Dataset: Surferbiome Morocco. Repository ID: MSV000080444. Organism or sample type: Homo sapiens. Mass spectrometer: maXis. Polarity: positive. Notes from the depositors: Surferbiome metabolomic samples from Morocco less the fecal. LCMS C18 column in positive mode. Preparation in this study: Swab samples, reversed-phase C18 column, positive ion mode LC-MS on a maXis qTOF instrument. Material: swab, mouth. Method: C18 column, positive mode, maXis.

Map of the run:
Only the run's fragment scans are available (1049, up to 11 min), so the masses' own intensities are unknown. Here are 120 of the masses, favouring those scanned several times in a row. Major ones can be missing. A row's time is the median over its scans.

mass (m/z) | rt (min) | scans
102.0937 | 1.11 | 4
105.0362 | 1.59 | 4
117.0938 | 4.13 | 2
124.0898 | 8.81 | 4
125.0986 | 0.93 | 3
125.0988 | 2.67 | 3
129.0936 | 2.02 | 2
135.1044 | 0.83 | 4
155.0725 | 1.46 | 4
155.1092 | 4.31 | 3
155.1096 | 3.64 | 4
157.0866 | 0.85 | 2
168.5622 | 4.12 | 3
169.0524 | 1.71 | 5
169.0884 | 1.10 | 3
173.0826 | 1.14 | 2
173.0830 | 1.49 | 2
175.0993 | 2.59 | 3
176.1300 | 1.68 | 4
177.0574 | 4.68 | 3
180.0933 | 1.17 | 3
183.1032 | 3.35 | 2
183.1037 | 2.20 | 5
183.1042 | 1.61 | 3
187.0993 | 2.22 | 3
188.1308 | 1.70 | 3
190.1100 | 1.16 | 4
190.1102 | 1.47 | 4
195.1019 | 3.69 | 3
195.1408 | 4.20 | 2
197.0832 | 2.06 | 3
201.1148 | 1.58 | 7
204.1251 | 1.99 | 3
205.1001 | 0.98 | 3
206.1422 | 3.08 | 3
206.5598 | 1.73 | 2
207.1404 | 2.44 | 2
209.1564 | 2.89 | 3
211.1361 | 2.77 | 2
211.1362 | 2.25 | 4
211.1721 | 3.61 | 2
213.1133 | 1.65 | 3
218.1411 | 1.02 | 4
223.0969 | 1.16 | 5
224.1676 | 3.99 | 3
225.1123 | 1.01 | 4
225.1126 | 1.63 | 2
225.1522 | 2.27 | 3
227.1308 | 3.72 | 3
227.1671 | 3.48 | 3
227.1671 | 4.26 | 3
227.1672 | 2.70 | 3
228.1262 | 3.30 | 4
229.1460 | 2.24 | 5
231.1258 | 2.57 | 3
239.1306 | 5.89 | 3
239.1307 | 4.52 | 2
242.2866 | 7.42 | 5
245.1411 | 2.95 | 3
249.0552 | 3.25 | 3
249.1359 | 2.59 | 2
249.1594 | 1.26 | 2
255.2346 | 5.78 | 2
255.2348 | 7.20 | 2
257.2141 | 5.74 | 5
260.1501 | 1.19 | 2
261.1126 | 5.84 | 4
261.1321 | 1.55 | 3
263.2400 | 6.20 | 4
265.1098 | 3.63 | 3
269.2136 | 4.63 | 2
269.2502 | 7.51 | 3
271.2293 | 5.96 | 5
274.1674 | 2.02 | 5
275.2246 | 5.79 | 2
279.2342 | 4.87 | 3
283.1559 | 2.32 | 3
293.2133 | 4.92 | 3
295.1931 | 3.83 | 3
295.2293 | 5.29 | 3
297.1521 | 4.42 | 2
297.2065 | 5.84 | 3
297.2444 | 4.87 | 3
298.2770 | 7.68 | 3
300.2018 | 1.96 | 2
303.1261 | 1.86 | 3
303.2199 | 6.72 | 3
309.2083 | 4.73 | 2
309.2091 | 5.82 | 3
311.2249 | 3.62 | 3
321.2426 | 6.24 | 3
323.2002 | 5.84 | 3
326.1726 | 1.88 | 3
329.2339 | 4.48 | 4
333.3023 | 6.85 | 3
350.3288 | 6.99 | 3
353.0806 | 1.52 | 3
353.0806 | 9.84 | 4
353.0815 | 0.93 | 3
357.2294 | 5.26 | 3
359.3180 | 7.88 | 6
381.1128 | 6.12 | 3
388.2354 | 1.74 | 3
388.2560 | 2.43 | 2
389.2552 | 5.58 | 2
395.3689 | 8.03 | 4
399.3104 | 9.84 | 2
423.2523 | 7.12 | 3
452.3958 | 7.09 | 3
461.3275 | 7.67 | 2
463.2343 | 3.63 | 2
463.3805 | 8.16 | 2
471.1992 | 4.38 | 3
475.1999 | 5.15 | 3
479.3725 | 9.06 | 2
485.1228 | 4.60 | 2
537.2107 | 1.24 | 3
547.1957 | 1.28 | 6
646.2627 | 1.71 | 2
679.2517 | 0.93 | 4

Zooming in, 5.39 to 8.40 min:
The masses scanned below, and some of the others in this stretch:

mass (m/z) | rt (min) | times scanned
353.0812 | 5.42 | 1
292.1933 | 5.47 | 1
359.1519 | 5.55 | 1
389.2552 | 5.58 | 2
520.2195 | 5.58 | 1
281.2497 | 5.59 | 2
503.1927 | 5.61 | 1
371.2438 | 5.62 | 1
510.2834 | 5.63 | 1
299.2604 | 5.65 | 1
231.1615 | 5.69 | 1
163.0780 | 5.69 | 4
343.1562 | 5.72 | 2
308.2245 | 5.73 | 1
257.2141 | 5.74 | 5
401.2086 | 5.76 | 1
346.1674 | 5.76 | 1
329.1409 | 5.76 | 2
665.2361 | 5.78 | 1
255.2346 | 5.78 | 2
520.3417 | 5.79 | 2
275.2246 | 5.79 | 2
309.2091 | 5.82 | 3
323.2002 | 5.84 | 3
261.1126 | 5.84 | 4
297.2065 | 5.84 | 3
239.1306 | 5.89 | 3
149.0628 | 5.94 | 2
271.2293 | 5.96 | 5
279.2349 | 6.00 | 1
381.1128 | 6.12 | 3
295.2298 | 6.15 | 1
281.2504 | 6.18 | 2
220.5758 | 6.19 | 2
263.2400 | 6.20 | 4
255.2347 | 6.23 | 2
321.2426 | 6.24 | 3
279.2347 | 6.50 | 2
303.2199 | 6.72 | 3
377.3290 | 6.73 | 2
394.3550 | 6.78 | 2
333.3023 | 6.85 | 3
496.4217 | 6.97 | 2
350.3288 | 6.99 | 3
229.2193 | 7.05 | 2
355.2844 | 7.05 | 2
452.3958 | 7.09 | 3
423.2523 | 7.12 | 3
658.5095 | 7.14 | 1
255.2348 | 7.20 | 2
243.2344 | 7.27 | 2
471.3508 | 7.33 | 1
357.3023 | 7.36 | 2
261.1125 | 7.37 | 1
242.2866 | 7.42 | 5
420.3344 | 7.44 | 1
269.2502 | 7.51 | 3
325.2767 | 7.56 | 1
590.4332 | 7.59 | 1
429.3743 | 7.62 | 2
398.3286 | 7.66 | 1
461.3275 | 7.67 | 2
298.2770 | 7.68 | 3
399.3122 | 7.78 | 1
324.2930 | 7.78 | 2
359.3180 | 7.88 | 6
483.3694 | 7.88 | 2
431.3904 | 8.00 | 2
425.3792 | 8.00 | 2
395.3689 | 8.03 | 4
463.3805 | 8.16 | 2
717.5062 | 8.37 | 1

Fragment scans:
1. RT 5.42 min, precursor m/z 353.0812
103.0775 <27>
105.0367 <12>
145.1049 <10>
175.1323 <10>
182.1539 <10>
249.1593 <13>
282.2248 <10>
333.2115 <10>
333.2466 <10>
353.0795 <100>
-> Fragments with one fitting formula: 103.0775 C5H11O2+.

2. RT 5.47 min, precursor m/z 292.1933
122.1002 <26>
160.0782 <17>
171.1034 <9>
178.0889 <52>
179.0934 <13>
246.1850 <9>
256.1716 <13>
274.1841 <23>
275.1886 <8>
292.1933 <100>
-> Ion C17H26NO3+, likely [M+H]+ of C17H25NO3; structure open. Estimated probability 0.71.
Peaks:
  292.1933 precursor
  274.1841 C17H24NO2+
  256.1716 C17H22NO+
  246.1850 C16H24NO+
  178.0889 C10H12NO2+
  171.1034 C9H15O3+
  160.0782 C10H10NO+

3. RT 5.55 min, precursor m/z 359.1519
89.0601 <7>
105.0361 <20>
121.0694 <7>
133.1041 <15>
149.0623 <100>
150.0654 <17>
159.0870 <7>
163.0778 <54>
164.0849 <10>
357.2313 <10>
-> Tentatively Triethylene glycol dibenzoate, O=C(OCCOCCOCCOC(=O)c1ccccc1)c1ccccc1 or a related isomer (C20H22O6, [M+H]+). Estimated probability 0.57.
Peaks:
  163.0778 C10H11O2+
  149.0623 C9H9O2+
  105.0361 C7H5O+
  89.0601 C4H9O2+
Possible structures for C20H22O6 [M+H]+ (probability):
  Triethylene glycol dibenzoate, O=C(OCCOCCOCCOC(=O)c1ccccc1)c1ccccc1: 0.43
  O=Cc1ccc(OCCOCCOCCOc2ccc(C=O)cc2)cc1: 0.04
  not listed: 0.53

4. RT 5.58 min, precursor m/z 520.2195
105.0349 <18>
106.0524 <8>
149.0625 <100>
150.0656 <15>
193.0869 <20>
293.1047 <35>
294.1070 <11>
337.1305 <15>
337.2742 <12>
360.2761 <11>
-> Ion C26H34NO10+, likely [M+NH4]+ of C26H30O10; structure open. Estimated probability 0.90. Likely class: Benzene and substituted derivatives. This scan alone may not settle the call.
Peaks:
  337.1305 C17H21O7+
  293.1047 C15H17O6+
  193.0869 C11H13O3+
  149.0625 C9H9O2+
  105.0349 C7H5O+
Possible structures for C26H30O10 [M+NH4]+ (probability):
  O=C(CCC(=O)OCCOCCOC(=O)c1ccccc1)OCCOCCOC(=O)c1ccccc1 (in silico): 0.21
  not listed: 0.79

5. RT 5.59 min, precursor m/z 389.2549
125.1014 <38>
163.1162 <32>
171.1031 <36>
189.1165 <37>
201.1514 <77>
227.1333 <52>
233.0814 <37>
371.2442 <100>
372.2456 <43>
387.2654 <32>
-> The ion is C20H37O7+. This scan alone may not settle the call. Much of the strong signal is not assigned to this ion.

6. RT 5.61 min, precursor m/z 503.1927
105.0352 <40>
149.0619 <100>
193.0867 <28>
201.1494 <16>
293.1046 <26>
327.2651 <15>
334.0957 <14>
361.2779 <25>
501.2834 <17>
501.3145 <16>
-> Elutes with scan 4, and the two masses fit one molecule, C26H30O10, as [M+NH4]+ there and [M+H]+ here. That would make the ion C26H31O10+.

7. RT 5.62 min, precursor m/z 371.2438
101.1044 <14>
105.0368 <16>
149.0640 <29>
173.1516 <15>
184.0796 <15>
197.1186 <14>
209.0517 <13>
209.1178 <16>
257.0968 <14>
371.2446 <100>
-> Ion formula probably C20H35O6+. This ion alone may not settle the call. Much of the strong signal is not assigned to this ion.

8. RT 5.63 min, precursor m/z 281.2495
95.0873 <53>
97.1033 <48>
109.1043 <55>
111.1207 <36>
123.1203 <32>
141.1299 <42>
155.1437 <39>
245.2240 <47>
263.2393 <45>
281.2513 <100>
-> The ion is C18H33O2+.

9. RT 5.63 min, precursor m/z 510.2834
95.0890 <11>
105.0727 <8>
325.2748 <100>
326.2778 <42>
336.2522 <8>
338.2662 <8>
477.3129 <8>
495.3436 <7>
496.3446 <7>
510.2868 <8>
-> Ion formula probably C23H45NO9P+. Estimated probability 0.57.
Peaks:
  510.2868 precursor
  325.2748 C20H37O3+

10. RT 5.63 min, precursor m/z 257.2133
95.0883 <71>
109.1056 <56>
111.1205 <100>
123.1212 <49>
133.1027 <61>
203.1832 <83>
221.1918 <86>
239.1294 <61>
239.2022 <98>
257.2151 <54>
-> Ion formula probably C15H29O3+. Much of the strong signal is not assigned to this ion.

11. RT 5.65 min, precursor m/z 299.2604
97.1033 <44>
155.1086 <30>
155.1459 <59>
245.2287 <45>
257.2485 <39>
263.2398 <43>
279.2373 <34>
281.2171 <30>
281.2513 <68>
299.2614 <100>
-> The ion is C18H35O3+.

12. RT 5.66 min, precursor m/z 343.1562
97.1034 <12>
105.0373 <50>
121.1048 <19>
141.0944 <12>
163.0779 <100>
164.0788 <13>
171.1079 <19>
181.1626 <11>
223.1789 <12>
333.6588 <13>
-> Tentatively Di(propylene glycol) dibenzoate, CC(COCC(C)OC(=O)c1ccccc1)OC(=O)c1ccccc1 or a related isomer (C20H22O5, [M+H]+). Much of the strong signal is not assigned to this ion.

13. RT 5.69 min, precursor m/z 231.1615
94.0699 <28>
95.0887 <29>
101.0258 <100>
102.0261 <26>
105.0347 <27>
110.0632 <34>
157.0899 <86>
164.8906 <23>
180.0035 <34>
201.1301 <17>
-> Ion formula probably C12H23O4+. Much of the strong signal is not assigned to this ion.

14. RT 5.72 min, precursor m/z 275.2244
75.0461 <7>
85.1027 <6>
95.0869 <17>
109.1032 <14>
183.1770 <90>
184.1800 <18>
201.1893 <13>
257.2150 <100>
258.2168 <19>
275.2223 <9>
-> [M+H]+ of MG 12:0, C15H30O4. Estimated probability 0.91.
Peaks:
  275.2223 precursor
  257.2150 C15H29O3+
  183.1770 C12H23O+
  109.1032 C8H13+
  95.0869 C7H11+
  85.1027 C6H13+
  75.0461 C3H7O2+

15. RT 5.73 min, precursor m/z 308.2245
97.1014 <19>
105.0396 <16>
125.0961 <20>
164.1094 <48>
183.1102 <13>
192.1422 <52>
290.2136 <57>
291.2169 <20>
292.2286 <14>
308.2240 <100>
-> Ion formula probably C18H30NO3+.

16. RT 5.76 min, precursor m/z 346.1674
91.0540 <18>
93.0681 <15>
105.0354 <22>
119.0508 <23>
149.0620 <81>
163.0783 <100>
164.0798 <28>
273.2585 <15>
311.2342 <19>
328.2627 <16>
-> Ion formula probably C19H24NO5+.

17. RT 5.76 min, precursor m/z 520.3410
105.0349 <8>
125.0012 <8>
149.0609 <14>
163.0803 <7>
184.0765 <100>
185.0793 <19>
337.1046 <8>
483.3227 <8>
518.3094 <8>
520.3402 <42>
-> Ion formula probably C26H51NO7P+. Estimated probability 0.87.
Peaks:
  520.3402 precursor
  149.0609 C9H9O2+
  125.0012 C2H6O4P+
  105.0349 C7H5O+

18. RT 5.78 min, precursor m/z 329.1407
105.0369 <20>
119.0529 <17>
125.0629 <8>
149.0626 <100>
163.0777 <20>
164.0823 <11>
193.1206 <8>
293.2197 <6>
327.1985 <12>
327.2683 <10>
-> Ion formula probably C19H21O5+. Estimated probability 0.81.
Peaks:
  163.0777 C10H11O2+
  149.0626 C9H9O2+

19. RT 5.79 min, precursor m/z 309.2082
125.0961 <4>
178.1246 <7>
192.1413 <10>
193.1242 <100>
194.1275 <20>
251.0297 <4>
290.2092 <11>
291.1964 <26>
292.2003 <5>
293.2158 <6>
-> A weak lead: FA 18:4;O2, C18H28O4, [M+H]+. This scan alone may not settle the call. Estimated probability 0.58.
Peaks:
  291.1964 C18H27O3+
  193.1242 C12H17O2+
  125.0961 C8H13O+

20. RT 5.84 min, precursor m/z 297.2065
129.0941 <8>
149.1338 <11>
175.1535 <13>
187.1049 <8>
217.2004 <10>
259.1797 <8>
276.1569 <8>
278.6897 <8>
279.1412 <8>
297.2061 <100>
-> Elutes with scan 14, and together they fit one molecule, C15H30O4, as [M+H]+ there and [M+Na]+ here. That would make the ion C15H30NaO4+.

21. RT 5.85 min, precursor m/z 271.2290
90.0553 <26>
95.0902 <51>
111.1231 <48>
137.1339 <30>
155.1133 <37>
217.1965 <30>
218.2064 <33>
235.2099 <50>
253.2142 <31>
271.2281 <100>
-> Ion formula probably C16H31O3+. Much of the strong signal is not assigned to this ion.

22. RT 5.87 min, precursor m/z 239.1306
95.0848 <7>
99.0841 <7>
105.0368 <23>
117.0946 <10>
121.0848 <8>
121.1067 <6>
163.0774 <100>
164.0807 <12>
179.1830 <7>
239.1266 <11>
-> Ion formula probably C13H19O4+. Estimated probability 0.54.
Peaks:
  163.0774 C10H11O2+
  95.0848 C7H11+
Possible structures for C13H18O4 [M+H]+ (probability):
  1-(2-hydroxypropoxy)propan-2-yl benzoate, CC(O)COCC(C)OC(=O)c1ccccc1: 0.29
  1-(1-hydroxypropan-2-yloxy)propan-2-yl benzoate, CC(CO)OCC(C)OC(=O)c1ccccc1: 0.04
  not listed: 0.67

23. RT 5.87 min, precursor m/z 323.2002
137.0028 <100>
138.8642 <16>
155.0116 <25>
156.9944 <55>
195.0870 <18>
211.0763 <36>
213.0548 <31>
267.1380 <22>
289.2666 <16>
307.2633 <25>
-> Ion formula probably C15H32O5P+. This scan alone may not settle the call. Much of the strong signal is not assigned to this ion.

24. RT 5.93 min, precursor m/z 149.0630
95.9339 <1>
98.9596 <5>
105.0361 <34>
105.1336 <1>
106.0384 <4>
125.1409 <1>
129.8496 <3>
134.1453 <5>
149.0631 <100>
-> Ranked ion formulas (unconfirmed): C6H13O2S+, score 0.11.

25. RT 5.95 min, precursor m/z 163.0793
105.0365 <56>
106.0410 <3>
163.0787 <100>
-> Ranked ion formulas (unconfirmed): C7H15O2S+, score 0.17.

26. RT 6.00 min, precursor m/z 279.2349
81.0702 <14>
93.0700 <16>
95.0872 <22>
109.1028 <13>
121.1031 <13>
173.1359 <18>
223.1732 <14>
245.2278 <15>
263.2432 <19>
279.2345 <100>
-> Ion formula probably C18H31O2+.

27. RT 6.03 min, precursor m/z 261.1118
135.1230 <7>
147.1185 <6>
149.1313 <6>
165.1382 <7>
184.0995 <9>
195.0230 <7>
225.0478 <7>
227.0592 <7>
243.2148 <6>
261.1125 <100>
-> The ion is C13H18NaO4+. This ion alone may not settle the call.

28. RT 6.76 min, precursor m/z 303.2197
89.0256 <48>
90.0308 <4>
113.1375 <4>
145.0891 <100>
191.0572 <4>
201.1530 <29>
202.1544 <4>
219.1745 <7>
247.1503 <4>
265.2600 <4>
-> The ion is C16H31O5+. This scan alone may not settle the call. Much of the strong signal is not assigned to this ion.

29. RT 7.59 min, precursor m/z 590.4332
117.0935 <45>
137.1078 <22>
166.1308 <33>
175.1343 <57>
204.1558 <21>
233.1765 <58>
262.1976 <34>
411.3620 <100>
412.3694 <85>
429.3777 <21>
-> Fragments with one fitting formula: 117.0935 C6H13O2+.

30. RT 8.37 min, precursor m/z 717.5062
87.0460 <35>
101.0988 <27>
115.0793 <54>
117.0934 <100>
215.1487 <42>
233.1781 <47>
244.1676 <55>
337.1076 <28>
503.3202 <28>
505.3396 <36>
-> Fragments with one fitting formula: 117.0934 C6H13O2+, 87.0460 C4H7O2+.

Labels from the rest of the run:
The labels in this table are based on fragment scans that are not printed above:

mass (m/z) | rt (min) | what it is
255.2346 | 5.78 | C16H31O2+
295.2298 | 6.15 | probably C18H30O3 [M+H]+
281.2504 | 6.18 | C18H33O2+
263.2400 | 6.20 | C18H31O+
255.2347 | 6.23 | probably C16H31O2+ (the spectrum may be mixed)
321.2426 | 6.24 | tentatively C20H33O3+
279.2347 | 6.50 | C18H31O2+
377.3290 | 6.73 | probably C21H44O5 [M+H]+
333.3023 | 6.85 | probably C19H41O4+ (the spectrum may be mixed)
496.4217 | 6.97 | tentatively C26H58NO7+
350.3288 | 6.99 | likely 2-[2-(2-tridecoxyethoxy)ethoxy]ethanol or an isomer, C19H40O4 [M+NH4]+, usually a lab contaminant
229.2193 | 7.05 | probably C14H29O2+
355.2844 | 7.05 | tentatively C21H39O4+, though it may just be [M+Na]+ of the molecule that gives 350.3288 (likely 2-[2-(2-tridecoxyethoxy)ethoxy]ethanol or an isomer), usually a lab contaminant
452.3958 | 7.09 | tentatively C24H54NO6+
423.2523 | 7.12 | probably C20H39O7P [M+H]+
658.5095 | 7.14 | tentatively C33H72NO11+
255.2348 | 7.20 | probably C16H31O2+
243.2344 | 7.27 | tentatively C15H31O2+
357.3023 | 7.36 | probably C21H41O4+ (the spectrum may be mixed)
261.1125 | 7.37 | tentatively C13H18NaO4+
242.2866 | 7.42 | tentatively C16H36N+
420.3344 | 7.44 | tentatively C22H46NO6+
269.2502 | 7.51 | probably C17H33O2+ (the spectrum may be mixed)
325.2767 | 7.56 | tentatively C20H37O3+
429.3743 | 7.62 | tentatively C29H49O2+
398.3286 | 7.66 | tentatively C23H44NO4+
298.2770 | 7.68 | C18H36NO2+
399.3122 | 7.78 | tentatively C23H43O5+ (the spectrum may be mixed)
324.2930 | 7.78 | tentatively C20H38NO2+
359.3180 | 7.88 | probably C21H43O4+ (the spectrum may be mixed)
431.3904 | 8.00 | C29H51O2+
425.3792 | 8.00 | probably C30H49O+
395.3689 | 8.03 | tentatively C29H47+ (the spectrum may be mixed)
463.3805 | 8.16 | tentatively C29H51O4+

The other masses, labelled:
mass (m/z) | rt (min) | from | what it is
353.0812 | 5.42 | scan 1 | unknown
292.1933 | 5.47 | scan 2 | probably C17H25NO3 [M+H]+
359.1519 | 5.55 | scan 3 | tentatively Triethylene glycol dibenzoate or an isomer, C20H22O6 [M+H]+, usually a lab contaminant
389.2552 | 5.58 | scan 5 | probably C20H37O7+ (the spectrum may be mixed)
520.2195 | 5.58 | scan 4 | probably C26H30O10 [M+NH4]+
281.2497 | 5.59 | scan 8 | probably C18H33O2+
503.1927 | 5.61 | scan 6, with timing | probably [M+H]+ of the molecule that gives 520.2195 (C26H30O10)
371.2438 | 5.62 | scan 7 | tentatively C20H35O6+ (the spectrum may be mixed)
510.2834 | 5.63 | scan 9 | tentatively C23H45NO9P+
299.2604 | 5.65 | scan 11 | probably C18H35O3+
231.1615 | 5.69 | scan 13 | tentatively C12H23O4+ (the spectrum may be mixed)
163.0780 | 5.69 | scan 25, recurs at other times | unknown (perhaps background, or a peak's tail)
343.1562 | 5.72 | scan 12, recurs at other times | tentatively Di(propylene glycol) dibenzoate or an isomer, C20H22O5 [M+H]+ (the spectrum may be mixed), usually a lab contaminant (perhaps background, or a peak's tail)
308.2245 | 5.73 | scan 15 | tentatively C18H30NO3+
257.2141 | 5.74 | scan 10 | tentatively C15H29O3+ (the spectrum may be mixed)
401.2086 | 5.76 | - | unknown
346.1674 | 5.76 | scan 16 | tentatively C19H24NO5+
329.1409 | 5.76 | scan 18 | tentatively C19H21O5+
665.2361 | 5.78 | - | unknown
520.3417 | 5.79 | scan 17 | tentatively C26H51NO7P+
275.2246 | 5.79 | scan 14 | MG 12:0, C15H30O4 [M+H]+
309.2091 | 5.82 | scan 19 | tentatively FA 18:4;O2, C18H28O4 [M+H]+
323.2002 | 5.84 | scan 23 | tentatively C15H32O5P+ (the spectrum may be mixed)
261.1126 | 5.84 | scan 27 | probably C13H18NaO4+
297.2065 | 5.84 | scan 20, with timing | probably [M+Na]+ of the molecule that gives 275.2246 (MG 12:0)
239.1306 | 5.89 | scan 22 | tentatively C13H19O4+
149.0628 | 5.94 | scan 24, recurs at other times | unknown (perhaps background, or a peak's tail)
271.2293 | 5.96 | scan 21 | tentatively C16H31O3+ (the spectrum may be mixed)
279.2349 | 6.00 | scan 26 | tentatively C18H31O2+
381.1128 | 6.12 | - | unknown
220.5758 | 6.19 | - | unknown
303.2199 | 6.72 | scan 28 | probably C16H31O5+ (the spectrum may be mixed)
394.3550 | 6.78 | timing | probably [M+NH4]+ of the molecule that gives 377.3290 (C21H44O5)
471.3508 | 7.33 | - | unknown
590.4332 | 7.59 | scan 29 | unknown
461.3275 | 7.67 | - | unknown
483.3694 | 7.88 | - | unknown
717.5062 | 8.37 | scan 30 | unknown

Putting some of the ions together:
- At 5.58 min, 2 masses probably come from one molecule, C26H30O10: 520.2195 [M+NH4]+ and 503.1927 [M+H]+.
- At 5.79 min, 2 masses probably come from one molecule, MG 12:0 (C15H30O4): 275.2246 [M+H]+ and 297.2065 [M+Na]+.
- At 6.73 min, 2 masses probably come from one molecule, C21H44O5: 377.3290 [M+H]+ and 394.3550 [M+NH4]+.